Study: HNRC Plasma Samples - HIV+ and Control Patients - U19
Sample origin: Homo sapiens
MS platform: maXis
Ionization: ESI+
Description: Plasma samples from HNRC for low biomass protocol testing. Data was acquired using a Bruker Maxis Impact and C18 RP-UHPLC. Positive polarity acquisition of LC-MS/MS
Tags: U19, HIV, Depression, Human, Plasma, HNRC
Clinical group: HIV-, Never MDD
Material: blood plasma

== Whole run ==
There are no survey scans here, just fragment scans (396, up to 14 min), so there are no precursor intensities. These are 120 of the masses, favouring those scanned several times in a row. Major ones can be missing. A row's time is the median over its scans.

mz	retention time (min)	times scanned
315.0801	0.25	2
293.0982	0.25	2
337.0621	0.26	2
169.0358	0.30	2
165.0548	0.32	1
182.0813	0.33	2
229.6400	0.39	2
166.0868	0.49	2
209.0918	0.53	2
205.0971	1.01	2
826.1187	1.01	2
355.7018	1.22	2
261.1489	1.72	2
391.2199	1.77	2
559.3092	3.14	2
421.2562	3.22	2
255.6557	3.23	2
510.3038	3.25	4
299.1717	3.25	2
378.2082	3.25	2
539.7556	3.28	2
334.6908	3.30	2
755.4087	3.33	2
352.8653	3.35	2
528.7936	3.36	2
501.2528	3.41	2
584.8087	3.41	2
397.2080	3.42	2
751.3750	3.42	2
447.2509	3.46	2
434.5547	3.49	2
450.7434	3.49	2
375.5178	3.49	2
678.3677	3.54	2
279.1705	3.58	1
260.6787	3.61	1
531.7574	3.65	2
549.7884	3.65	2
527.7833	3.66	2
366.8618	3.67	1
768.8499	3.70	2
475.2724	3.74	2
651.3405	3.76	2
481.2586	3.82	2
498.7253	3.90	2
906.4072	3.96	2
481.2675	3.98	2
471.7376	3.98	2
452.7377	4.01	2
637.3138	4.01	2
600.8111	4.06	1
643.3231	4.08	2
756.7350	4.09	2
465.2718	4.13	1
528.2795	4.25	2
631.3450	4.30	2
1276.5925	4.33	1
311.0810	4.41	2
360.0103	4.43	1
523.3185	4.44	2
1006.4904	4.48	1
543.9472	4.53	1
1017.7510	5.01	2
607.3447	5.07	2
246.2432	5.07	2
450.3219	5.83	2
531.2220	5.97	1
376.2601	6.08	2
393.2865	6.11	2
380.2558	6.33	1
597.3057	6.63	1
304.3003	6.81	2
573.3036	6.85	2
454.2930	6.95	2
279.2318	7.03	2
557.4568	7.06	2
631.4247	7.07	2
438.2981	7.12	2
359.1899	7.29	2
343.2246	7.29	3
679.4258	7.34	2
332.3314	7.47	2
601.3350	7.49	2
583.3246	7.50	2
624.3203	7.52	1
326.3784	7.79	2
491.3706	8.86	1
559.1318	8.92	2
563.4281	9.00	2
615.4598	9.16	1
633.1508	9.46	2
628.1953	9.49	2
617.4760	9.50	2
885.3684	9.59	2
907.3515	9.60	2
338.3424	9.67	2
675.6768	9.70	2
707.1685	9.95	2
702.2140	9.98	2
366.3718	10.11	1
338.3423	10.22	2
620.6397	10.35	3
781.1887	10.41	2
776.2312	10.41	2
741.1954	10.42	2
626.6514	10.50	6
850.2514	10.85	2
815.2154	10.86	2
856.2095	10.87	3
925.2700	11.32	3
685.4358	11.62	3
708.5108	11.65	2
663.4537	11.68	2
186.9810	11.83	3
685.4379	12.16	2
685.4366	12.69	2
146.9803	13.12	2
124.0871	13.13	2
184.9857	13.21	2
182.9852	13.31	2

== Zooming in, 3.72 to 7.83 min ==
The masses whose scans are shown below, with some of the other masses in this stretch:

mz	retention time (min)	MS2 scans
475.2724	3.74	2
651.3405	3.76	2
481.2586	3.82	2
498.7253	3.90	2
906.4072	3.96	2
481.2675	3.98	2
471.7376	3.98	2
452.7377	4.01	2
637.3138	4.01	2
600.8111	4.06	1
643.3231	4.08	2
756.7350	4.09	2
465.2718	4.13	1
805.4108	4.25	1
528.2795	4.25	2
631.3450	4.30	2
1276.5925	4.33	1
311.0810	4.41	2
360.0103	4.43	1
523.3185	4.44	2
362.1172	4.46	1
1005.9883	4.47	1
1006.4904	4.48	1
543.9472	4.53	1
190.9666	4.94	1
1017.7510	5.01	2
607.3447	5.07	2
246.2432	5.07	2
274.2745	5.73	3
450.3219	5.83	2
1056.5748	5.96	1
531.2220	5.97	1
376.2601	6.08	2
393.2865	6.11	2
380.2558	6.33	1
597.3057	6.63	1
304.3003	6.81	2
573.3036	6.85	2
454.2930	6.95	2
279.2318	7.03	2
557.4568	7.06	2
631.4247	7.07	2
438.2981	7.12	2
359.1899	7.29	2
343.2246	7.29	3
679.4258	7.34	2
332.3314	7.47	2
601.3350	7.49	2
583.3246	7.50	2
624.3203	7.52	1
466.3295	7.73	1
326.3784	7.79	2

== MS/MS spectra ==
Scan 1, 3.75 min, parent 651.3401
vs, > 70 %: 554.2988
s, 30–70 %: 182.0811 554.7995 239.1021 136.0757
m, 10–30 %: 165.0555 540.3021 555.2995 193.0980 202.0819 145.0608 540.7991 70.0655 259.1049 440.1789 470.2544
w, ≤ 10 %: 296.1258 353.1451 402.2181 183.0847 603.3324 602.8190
Small ions: 145.0608 C5H9N2O3+, 136.0757 C8H10NO+, 70.0655 C4H8N+. Often a marker: 136.0757 (tyrosine immonium); isomers are possible. Formula: undetermined. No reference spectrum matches.

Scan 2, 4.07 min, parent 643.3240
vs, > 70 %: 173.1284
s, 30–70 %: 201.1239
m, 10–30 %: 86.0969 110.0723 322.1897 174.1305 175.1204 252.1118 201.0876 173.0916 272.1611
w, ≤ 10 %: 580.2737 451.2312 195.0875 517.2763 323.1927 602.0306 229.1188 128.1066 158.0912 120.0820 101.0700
Small ions: 173.1284 C8H17N2O2+, 86.0969 C5H12N+. Often a marker: 86.0969 (leucine or isoleucine immonium); isomers are possible. Formula: undetermined. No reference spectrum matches.

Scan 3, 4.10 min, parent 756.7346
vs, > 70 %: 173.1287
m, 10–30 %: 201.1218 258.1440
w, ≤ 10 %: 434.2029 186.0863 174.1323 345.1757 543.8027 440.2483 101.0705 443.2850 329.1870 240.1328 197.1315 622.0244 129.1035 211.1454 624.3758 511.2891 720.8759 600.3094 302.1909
Small ions: 173.1287 C8H17N2O2+, 101.0705 C4H9N2O+. Formula: undetermined. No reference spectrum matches.

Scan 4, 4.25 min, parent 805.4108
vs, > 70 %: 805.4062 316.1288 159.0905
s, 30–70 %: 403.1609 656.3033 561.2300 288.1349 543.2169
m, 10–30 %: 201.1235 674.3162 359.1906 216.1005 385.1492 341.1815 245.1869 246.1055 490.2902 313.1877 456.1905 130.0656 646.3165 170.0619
[M+H]+ of C37H56N8O12; a weak lead is CC(C)CC(NC(=O)C(C)NC(=O)C(CO)NC(=O)C(CC(C)C)NC(=O)C(Cc1c[nH]c2ccccc12)NC(=O)C(CCC(=O)O)NC(=O)C(N)CO)C(=O)O or something close to it. (p = 0.52).
Fragment ions: m/z 130.0656 C9H8N+; m/z 201.1235 C9H17N2O3+; m/z 245.1869 C12H25N2O3+; m/z 288.1349 C15H18N3O3+; m/z 313.1877 C14H25N4O4+; m/z 316.1288 C16H18N3O4+; m/z 385.1492 C18H25O9+; m/z 456.1905 C24H28N2O7+•; m/z 543.2169 C20H31N8O10+; m/z 561.2300 C25H33N6O9+; m/z 646.3165 C27H46N6O12+•; m/z 656.3033 C31H42N7O9+; m/z 805.4062 precursor

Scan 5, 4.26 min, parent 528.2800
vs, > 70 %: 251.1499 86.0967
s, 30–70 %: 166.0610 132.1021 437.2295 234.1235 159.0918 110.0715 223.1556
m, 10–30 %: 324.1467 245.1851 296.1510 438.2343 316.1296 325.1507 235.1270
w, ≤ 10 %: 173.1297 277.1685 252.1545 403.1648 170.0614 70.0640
Small ions: 159.0918 C10H11N2+, 132.1021 C6H14NO2+, 110.0715 C5H8N3+, 86.0967 C5H12N+. Often a marker: 159.0918 (tryptophan immonium), 110.0715 (histidine immonium), 86.0967 (leucine or isoleucine immonium); isomers are possible. Formula: undetermined. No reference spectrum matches.

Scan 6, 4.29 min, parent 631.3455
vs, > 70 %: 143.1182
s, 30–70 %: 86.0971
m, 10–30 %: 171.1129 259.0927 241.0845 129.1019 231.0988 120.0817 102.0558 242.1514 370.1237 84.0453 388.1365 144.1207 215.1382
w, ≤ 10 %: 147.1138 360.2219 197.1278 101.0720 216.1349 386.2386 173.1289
Small ions: 173.1289 C8H17N2O2+, 171.1129 C8H15N2O2+, 143.1182 C7H15N2O+, 86.0971 C5H12N+. Often a marker: 86.0971 (leucine or isoleucine immonium); isomers are possible. Formula: undetermined. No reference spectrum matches.

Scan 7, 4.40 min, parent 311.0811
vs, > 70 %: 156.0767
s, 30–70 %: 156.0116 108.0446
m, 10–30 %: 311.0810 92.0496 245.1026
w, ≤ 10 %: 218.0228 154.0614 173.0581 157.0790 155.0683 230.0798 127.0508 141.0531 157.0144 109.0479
Likely Sulfadimethoxine, COc1cc(NS(=O)(=O)c2ccc(N)cc2)nc(OC)n1 (C12H14N4O4S, [M+H]+). (p = 0.79).
Chance of each structure for C12H14N4O4S [M+H]+: Sulfadimethoxine, COc1cc(NS(=O)(=O)c2ccc(N)cc2)nc(OC)n1 (79%); sulphamoprine, COc1cc(OC)nc(NS(=O)(=O)c2ccc(N)cc2)n1 (9%); Sulfadoxine, COc1ncnc(NS(=O)(=O)c2ccc(N)cc2)c1OC (5%); other (7%)
Fragment ions: m/z 92.0496 C6H6N+ from *c1ccc(N)cc1; m/z 108.0446 C6H6NO+; m/z 154.0614 C6H8N3O2+ from *Nc1cc(OC)nc(OC)n1; m/z 156.0116 C6H6NO2S+ from *S(=O)(=O)c1ccc(N)cc1; m/z 156.0767 C6H10N3O2+ from *Nc1cc(OC)nc(OC)n1; m/z 218.0228 C6H8N3O4S+ from *S(=O)(=O)Nc1cc(OC)nc(OC)n1; m/z 311.0810 precursor

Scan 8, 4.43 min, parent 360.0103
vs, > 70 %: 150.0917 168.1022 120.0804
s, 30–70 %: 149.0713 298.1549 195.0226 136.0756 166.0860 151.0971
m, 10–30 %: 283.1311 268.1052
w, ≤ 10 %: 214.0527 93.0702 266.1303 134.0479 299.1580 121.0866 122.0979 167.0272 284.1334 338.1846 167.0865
Small ions: 150.0917 C9H12NO+, 136.0756 C8H10NO+, 120.0804 C8H10N+, 93.0702 C7H9+. Often a marker: 136.0756 (tyrosine immonium), 120.0804 (phenylalanine immonium); isomers are possible. Formula: undetermined. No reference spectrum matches.

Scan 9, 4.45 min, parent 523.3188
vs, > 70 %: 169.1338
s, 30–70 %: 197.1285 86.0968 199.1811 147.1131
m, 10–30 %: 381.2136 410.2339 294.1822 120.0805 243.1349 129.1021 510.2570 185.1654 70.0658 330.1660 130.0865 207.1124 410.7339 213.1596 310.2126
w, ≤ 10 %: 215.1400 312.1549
Small ions: 169.1338 C9H17N2O+, 147.1131 C6H15N2O2+, 130.0865 C6H12NO2+, 129.1021 C6H13N2O+, 120.0805 C8H10N+, 86.0968 C5H12N+, 70.0658 C4H8N+. Often a marker: 120.0805 (phenylalanine immonium), 86.0968 (leucine or isoleucine immonium), 70.0658 (proline immonium); isomers are possible. Formula: undetermined. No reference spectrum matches.

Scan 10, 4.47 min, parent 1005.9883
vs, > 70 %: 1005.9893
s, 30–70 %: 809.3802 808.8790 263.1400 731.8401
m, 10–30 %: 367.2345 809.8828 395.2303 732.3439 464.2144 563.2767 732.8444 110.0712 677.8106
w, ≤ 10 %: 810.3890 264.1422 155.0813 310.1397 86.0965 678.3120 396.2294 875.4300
Small ions: 155.0813 C7H11N2O2+, 110.0712 C5H8N3+, 86.0965 C5H12N+. Often a marker: 110.0712 (histidine immonium); isomers are possible. Formula: undetermined. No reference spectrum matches.

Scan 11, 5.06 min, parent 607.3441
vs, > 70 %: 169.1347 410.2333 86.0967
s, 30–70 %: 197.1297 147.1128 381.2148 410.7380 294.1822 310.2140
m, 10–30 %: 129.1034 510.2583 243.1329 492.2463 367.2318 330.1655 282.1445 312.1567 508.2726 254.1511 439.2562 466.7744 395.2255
Small ions: 147.1128 C6H15N2O2+, 86.0967 C5H12N+. Often a marker: 86.0967 (leucine or isoleucine immonium); isomers are possible. Formula: undetermined. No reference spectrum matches.

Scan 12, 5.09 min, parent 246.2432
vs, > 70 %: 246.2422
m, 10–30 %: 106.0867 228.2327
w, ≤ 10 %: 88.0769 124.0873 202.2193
Composition C14H32NO2+; not identified further. This scan alone may not settle the call. (p = 0.98).
Chance of each structure: 2-[decyl(2-hydroxyethyl)amino]ethanol, CCCCCCCCCCN(CCO)CCO as [M+H]+ (39%); Myristic acid, CCCCCCCCCCCCCC(=O)O as [M+NH4]+ (11%); other (50%)
Fragment ions: m/z 106.0867 C4H12NO2+; m/z 228.2327 C14H30NO+; m/z 246.2422 precursor

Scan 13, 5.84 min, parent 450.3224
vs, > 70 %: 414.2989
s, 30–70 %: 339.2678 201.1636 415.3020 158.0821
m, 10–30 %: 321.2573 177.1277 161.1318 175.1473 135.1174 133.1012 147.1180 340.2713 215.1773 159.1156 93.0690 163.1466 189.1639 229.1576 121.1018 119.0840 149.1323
Composition C26H44NO5+; not identified further. (p = 1.00).
Fragment ions: m/z 93.0690 C7H9+; m/z 121.1018 C9H13+; m/z 133.1012 C10H13+; m/z 135.1174 C10H15+; m/z 147.1180 C11H15+; m/z 149.1323 C11H17+; m/z 158.0821 C7H12NO3+; m/z 161.1318 C12H17+; m/z 177.1277 C12H17O+; m/z 189.1639 C14H21+; m/z 201.1636 C15H21+; m/z 321.2573 C24H33+; m/z 339.2678 C24H35O+

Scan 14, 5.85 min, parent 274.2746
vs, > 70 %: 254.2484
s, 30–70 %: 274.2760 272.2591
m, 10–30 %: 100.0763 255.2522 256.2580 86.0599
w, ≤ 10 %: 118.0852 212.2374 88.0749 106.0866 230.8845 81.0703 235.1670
Composition C16H36NO2+; not identified further.

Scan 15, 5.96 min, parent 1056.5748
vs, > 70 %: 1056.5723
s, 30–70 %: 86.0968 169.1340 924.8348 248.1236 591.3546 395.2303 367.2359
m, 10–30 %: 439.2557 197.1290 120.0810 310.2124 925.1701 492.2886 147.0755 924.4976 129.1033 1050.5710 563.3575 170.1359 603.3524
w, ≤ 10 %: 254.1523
Small ions: 169.1340 C9H17N2O+, 120.0810 C8H10N+, 86.0968 C5H12N+. Often a marker: 120.0810 (phenylalanine immonium), 86.0968 (leucine or isoleucine immonium); isomers are possible. Formula: undetermined. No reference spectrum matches.

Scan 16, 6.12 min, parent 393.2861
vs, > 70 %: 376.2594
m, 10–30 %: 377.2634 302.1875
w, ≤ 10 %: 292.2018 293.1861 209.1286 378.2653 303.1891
[M+NH4]+ of C21H33N3O3; best candidate, uncertain: CC(C)(C)C(=O)Nc1cc(NC(=O)C(C)(C)C)cc(NC(=O)C(C)(C)C)c1. (p = 0.67).
Chance of each structure for C21H33N3O3 [M+NH4]+: CC(C)(C)C(=O)Nc1cc(NC(=O)C(C)(C)C)cc(NC(=O)C(C)(C)C)c1 (67%); N-[3,5-bis(2-methylbutanoylamino)phenyl]-2-methylbutanamide, CCC(C)C(=O)Nc1cc(NC(=O)C(C)CC)cc(NC(=O)C(C)CC)c1 (5%); other (28%)
Fragment ions: m/z 209.1286 C11H17N2O2+; m/z 292.2018 C16H26N3O2+; m/z 293.1861 C16H25N2O3+; m/z 302.1875 C19H26O3+•; m/z 376.2594 C21H34N3O3+

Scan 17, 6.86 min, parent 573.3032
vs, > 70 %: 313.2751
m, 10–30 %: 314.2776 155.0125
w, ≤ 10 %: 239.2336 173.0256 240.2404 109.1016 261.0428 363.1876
Likely the lipid LPI 16:0 (C25H49O12P, [M+H]+). (p = 0.89).
Fragment ions: m/z 313.2751 C19H37O3+

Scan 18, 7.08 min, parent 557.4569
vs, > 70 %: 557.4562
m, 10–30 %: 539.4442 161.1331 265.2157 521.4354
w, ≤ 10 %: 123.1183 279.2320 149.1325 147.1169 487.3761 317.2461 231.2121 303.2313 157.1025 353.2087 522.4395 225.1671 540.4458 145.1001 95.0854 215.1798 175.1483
Composition C36H61O4+; not identified further.

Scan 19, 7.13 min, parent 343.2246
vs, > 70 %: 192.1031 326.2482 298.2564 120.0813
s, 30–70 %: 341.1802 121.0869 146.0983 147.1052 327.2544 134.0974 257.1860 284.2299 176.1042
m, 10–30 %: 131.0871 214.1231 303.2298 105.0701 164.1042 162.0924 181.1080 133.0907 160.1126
Small ions: 120.0813 C8H10N+, 105.0701 C8H9+. Often a marker: 120.0813 (phenylalanine immonium); isomers are possible. Formula: undetermined. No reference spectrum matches.

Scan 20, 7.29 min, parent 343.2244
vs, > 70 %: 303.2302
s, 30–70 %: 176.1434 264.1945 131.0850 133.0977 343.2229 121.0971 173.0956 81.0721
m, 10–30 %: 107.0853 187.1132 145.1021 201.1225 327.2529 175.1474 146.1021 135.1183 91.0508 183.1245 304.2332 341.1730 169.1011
Small ions: 133.0977 C5H13N2O2+, 121.0971 C4H13N2O2+, 107.0853 C8H11+. Formula: undetermined. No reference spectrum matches.

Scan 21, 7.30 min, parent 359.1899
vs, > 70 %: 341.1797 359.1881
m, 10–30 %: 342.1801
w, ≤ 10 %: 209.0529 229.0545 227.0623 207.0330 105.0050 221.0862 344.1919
Losses from the precursor: H2O to 341.1797. Formula candidates: C19H27N4OS+, score 0.09. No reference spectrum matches.

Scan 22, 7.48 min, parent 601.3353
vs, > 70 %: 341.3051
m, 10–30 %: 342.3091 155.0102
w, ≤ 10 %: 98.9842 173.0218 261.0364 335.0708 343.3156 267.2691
Likely the lipid LPI 18:0 (C27H53O12P, [M+H]+). (p = 0.78).
Fragment ions: m/z 98.9842 H4O4P+; m/z 155.0102 C3H8O5P+; m/z 173.0218 C3H10O6P+; m/z 341.3051 C21H41O3+

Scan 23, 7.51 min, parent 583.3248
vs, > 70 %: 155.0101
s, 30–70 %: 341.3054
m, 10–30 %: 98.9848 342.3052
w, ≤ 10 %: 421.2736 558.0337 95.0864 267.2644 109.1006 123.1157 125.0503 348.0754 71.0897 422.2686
Likely the lipid LPI 18:0 (C27H53O12P, [M+H-H2O]+). (p = 0.77).
Fragment ions: m/z 95.0864 C7H11+; m/z 98.9848 H4O4P+; m/z 109.1006 C8H13+; m/z 155.0101 C3H8O5P+; m/z 341.3054 C21H41O3+; m/z 421.2736 C21H42O6P+

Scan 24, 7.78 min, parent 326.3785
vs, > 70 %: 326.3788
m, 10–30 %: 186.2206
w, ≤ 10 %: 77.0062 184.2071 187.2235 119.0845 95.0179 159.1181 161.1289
[M]+ of C22H48N; a weak lead is Didecyl-dimethylammonium, CCCCCCCCCC[N+](C)(C)CCCCCCCCCC or something close to it.

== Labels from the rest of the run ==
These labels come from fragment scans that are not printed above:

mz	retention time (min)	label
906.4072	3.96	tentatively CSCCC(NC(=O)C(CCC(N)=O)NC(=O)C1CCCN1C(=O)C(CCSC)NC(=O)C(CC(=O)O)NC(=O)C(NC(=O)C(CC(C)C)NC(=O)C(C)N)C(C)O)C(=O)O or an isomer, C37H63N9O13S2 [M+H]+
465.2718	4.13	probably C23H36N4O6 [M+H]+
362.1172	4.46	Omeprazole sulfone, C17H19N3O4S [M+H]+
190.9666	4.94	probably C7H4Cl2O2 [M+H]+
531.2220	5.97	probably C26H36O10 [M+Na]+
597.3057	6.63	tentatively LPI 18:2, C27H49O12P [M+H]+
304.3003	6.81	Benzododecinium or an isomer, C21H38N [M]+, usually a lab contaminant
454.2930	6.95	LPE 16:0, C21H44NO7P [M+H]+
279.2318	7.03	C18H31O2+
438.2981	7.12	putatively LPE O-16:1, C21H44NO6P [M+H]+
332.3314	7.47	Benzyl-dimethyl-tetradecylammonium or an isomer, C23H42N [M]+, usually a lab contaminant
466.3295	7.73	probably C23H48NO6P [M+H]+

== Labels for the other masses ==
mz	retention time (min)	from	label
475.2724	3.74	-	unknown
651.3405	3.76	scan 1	unknown
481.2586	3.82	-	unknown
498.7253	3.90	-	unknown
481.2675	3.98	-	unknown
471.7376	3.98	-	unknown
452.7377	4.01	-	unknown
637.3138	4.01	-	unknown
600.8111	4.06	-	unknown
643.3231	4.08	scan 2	unknown
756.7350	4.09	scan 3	unknown
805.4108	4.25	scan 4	tentatively CC(C)CC(NC(=O)C(C)NC(=O)C(CO)NC(=O)C(CC(C)C)NC(=O)C(Cc1c[nH]c2ccccc12)NC(=O)C(CCC(=O)O)NC(=O)C(N)CO)C(=O)O or an isomer, C37H56N8O12 [M+H]+
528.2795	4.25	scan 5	unknown
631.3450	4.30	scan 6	unknown
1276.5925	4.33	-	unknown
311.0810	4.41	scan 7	likely Sulfadimethoxine, C12H14N4O4S [M+H]+, often an added standard
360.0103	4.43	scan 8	unknown
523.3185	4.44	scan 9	unknown
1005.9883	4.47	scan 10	unknown
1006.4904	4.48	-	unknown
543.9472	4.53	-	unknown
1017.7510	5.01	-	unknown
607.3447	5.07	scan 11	unknown
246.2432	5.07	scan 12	probably C14H32NO2+
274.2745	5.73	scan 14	probably C16H36NO2+
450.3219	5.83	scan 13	C26H44NO5+
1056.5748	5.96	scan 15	unknown
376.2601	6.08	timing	probably [M+H]+ of the molecule that gives 393.2865 (C21H33N3O3), usually a lab contaminant
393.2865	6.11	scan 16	tentatively CC(C)(C)C(=O)Nc1cc(NC(=O)C(C)(C)C)cc(NC(=O)C(C)(C)C)c1, C21H33N3O3 [M+NH4]+, usually a lab contaminant
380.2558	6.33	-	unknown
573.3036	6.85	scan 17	likely LPI 16:0, C25H49O12P [M+H]+
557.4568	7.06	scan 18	probably C36H61O4+
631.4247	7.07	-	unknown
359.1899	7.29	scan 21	unknown
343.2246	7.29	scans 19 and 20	unknown
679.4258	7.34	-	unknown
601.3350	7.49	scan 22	likely LPI 18:0, C27H53O12P [M+H]+
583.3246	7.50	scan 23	likely LPI 18:0, C27H53O12P [M+H-H2O]+
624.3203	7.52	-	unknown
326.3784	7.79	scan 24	tentatively Didecyl-dimethylammonium or an isomer, C22H48N [M]+, usually a lab contaminant

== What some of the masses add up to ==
- At 6.11 min, 2 masses probably come from one molecule, tentatively CC(C)(C)C(=O)Nc1cc(NC(=O)C(C)(C)C)cc(NC(=O)C(C)(C)C)c1 (C21H33N3O3), usually a lab contaminant: 393.2865 [M+NH4]+ and 376.2601 [M+H]+.